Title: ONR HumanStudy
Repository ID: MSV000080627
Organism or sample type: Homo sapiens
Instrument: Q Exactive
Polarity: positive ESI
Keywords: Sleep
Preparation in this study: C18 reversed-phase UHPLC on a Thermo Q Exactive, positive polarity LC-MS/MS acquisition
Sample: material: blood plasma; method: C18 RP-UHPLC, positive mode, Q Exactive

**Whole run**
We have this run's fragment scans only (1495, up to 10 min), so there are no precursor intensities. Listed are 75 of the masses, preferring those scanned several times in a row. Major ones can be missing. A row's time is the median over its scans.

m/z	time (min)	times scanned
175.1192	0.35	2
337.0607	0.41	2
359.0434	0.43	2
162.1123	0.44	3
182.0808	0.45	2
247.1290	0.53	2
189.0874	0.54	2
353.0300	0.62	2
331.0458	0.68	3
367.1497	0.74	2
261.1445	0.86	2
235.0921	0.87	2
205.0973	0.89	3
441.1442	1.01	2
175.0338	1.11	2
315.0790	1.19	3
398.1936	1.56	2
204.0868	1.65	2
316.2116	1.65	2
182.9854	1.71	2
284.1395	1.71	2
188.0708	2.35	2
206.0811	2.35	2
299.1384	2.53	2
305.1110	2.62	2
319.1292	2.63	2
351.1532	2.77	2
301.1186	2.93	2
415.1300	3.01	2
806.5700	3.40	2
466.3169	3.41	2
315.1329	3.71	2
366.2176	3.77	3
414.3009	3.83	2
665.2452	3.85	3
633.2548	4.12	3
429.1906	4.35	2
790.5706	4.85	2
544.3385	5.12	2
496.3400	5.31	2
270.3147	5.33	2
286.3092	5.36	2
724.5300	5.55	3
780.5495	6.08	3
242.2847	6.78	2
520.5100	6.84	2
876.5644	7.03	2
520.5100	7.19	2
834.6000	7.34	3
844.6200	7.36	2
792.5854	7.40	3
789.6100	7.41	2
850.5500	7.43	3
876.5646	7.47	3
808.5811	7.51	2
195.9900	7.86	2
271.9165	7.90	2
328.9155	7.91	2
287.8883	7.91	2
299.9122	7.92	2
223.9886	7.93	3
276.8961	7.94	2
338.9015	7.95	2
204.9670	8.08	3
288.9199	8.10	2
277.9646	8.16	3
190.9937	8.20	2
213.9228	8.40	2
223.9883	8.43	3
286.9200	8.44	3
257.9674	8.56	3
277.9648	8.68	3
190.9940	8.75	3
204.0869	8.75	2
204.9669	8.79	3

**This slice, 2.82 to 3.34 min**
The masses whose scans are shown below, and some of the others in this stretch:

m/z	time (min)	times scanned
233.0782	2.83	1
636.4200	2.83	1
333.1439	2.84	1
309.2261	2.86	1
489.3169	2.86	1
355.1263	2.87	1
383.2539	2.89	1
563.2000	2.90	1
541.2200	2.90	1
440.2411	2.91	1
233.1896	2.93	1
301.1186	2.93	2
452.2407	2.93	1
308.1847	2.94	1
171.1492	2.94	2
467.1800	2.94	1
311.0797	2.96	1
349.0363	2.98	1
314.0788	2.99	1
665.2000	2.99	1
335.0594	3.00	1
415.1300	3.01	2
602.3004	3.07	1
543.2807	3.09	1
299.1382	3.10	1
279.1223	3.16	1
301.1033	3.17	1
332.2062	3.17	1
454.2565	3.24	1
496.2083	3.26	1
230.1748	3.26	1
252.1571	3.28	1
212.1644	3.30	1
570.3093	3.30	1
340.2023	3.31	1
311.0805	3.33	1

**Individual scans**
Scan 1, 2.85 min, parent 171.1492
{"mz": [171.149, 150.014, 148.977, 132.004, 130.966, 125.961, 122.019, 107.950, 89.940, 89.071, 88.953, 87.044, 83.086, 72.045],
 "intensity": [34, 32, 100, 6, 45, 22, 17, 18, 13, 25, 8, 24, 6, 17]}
Best ion formula, uncertain: C9H19N2O+. This scan alone may not settle the call. Much of the strong signal is not assigned to this ion.

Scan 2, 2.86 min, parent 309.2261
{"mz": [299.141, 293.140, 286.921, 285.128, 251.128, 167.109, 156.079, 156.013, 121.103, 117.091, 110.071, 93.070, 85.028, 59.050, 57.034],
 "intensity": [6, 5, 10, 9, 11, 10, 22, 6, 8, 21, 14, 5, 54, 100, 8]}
Assigned product ions: 117.091 C6H13O2+, 85.028 C4H5O2+, 59.050 C3H7O+. Tentatively PPG (5), CC(O)COC(C)COC(C)COC(C)COC(C)CO (C15H32O6, [M+H]+). (p = 0.57). Likely class: Organooxygen compounds.
Structure candidates for C15H32O6 [M+H]+, most likely first: PPG (5), CC(O)COC(C)COC(C)COC(C)COC(C)CO (57%) | CC(O)COCC(C)OC(C)COCC(C)OC(C)CO (3%) | something else (40%)

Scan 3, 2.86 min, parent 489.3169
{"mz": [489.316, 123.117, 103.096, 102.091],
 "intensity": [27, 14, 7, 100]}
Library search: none. Ranked ion formulas (unconfirmed): C24H45N2O8+, score 0.23. Low-mass fragments fit 123.117 C9H15+.

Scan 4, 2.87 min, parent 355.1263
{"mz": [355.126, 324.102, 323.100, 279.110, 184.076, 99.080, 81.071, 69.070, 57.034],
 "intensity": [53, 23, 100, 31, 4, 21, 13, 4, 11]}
Best ion formula, uncertain: C17H20N2NaO5+. This scan alone may not settle the call. (p = 0.75)

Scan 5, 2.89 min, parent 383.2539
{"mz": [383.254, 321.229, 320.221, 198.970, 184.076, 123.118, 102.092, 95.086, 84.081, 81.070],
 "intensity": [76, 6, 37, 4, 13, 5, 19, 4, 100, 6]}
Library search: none. Ranked ion formulas (unconfirmed): C20H35N2O5+, score 0.67. If right, neutral C20H34N2O5, [M+H]+. If C20H35N2O5+: fragment formulas: 320.221 C19H30NO3+, 84.081 C5H10N+.

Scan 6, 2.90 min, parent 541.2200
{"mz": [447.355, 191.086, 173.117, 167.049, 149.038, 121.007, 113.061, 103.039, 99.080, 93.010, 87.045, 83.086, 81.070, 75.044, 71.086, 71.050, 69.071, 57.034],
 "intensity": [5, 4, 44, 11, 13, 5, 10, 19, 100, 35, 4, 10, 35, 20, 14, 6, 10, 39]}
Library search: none. No formula scored well. Low-mass fragments fit 173.117 C9H17O3+, 103.039 C4H7O3+, 81.070 C6H9+, 75.044 C3H7O2+, 57.034 C3H5O+.

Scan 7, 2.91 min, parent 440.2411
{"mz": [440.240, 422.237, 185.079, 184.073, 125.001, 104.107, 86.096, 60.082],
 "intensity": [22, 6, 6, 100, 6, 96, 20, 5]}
Fragments: 184.073 C5H15NO4P+, 104.107 C5H14NO+, 86.096 C5H12N+. Tentatively the lipid PC 11:0 (C19H38NO8P, [M+H]+). (p = 0.94)

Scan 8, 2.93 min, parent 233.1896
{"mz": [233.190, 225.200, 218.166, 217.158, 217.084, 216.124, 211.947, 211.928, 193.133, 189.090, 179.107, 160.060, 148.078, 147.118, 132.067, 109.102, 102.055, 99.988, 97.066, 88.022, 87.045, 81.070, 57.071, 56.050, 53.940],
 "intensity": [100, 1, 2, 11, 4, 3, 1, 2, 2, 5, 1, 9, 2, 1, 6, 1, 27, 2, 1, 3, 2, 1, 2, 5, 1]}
Best ion formula, uncertain: C16H25O+. The call may need more than this one scan.

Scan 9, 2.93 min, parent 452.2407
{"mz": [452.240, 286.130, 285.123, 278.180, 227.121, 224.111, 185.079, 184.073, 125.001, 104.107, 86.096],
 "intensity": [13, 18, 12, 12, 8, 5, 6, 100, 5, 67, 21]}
Assigned ions: 184.073 C5H15NO4P+, 104.107 C5H14NO+. C20H39NO8P+; most likely C20H38NO8P as [M+H]+. No structure assigned. (p = 0.81) Likely class: Glycerophospholipids.

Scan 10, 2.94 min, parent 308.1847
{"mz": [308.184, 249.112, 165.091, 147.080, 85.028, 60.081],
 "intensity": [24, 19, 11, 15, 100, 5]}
Ion formula C17H26NO4+; adduct and structure open. (p = 1.00)

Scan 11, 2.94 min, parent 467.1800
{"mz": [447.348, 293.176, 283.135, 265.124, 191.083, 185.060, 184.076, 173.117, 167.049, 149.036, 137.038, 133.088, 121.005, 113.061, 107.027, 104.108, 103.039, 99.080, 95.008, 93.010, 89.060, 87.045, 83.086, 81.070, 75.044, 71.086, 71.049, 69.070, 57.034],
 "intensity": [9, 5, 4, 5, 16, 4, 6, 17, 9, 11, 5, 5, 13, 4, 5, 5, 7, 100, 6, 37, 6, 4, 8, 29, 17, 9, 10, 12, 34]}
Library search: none. No formula scored well. Low-mass fragments fit 81.070 C6H9+, 75.044 C3H7O2+, 71.049 C4H7O+, 69.070 C5H9+, 57.034 C3H5O+.

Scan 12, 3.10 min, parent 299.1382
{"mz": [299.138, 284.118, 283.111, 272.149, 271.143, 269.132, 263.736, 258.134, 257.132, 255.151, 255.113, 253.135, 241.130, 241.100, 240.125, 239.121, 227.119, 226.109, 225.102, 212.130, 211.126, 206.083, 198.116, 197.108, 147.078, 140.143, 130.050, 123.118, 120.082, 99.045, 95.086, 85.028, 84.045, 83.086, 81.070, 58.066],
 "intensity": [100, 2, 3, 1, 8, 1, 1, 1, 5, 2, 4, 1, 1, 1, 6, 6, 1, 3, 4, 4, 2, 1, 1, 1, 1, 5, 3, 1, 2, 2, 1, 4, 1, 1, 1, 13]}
Formula only (level 4): ion C17H19N2O3+; adduct uncertain.

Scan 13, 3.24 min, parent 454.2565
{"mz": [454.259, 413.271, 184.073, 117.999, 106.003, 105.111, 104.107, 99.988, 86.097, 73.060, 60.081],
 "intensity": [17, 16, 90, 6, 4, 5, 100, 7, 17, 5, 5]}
Assigned product ions: 184.073 C5H15NO4P+, 104.107 C5H14NO+, 86.097 C5H12N+, 60.081 C3H10N+. C20H41NO8P+; most likely C20H40NO8P as [M+H]+. No structure assigned. (p = 0.93) Likely class: Glycerophospholipids.

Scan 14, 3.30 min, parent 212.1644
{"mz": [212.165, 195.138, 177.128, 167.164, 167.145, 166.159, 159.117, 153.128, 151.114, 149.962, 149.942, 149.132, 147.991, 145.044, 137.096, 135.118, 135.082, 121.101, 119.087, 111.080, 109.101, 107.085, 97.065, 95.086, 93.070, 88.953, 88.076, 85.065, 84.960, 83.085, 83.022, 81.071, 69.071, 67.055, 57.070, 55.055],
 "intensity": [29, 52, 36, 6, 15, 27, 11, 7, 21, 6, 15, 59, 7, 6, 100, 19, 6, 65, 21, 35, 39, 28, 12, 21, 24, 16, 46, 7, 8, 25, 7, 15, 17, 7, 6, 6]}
Assigned ions: 195.138 C12H19O2+, 149.132 C11H17+, 137.096 C9H13O+, 121.101 C9H13+. Ion formula C12H22NO2+; adduct and structure open. (p = 0.99)

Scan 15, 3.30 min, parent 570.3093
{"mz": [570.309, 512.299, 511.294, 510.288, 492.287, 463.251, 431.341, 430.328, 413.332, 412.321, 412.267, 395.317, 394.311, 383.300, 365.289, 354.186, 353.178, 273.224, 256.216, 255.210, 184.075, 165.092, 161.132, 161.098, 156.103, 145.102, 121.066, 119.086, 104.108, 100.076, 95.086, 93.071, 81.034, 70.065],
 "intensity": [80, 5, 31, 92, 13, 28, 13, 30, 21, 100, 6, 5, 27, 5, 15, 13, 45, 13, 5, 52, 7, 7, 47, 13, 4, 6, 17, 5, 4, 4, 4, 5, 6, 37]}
Fragment formulas: 510.288 C27H44NO6S+, 412.321 C27H42NO2+, 353.178 C19H29O4S+, 255.210 C19H27+, 161.132 C12H17+, 70.065 C4H8N+. C29H48NO8S+; most likely C29H47NO8S as [M+H]+. No structure assigned. (p = 0.92) Likely class: Steroids and steroid derivatives.

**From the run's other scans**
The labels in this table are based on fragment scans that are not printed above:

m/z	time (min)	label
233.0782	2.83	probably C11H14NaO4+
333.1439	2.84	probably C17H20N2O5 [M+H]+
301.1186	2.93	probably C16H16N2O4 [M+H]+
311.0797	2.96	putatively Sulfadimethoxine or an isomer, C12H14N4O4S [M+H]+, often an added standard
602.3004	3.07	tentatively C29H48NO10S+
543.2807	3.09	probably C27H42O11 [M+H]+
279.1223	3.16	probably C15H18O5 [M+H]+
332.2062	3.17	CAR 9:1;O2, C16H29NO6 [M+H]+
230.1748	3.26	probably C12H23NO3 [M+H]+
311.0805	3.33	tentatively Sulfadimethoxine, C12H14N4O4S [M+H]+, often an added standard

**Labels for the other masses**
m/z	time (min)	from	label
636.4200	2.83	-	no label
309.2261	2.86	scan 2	tentatively PPG (5), C15H32O6 [M+H]+, usually a lab contaminant
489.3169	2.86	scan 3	no label
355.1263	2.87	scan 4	tentatively C17H20N2NaO5+
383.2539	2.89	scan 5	no label
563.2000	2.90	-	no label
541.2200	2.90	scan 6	no label
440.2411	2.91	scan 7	tentatively PC 11:0, C19H38NO8P [M+H]+
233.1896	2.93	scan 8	tentatively C16H25O+
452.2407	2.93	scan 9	probably C20H38NO8P [M+H]+
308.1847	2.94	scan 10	C17H26NO4+
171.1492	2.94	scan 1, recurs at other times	tentatively C9H19N2O+ (the spectrum may be mixed) (perhaps background, or a peak's tail)
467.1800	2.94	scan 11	no label
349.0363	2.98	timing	probably [M+K]+ of the molecule that gives 311.0797 (putatively Sulfadimethoxine or an isomer), often an added standard
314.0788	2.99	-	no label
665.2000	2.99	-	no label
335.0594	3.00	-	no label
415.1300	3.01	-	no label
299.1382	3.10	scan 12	C17H19N2O3+
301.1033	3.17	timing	probably [M+Na]+ of the molecule that gives 279.1223 (C15H18O5)
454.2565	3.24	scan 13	probably C20H40NO8P [M+H]+
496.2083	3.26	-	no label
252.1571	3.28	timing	probably [M+Na]+ of the molecule that gives 230.1748 (C12H23NO3)
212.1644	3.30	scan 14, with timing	probably [M+H-H2O]+ of the molecule that gives 230.1748 (C12H23NO3)
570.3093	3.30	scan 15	probably C29H47NO8S [M+H]+
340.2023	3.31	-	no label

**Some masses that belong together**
- At 2.96 min, 2 masses probably come from one molecule, putatively Sulfadimethoxine or an isomer (C12H14N4O4S), often an added standard: 311.0797 [M+H]+ and 349.0363 [M+K]+.
- At 3.16 min, 2 masses probably come from one molecule, C15H18O5: 279.1223 [M+H]+ and 301.1033 [M+Na]+.
- At 3.26 min, 3 masses probably come from one molecule, C12H23NO3: 230.1748 [M+H]+, 252.1571 [M+Na]+ and 212.1644 [M+H-H2O]+.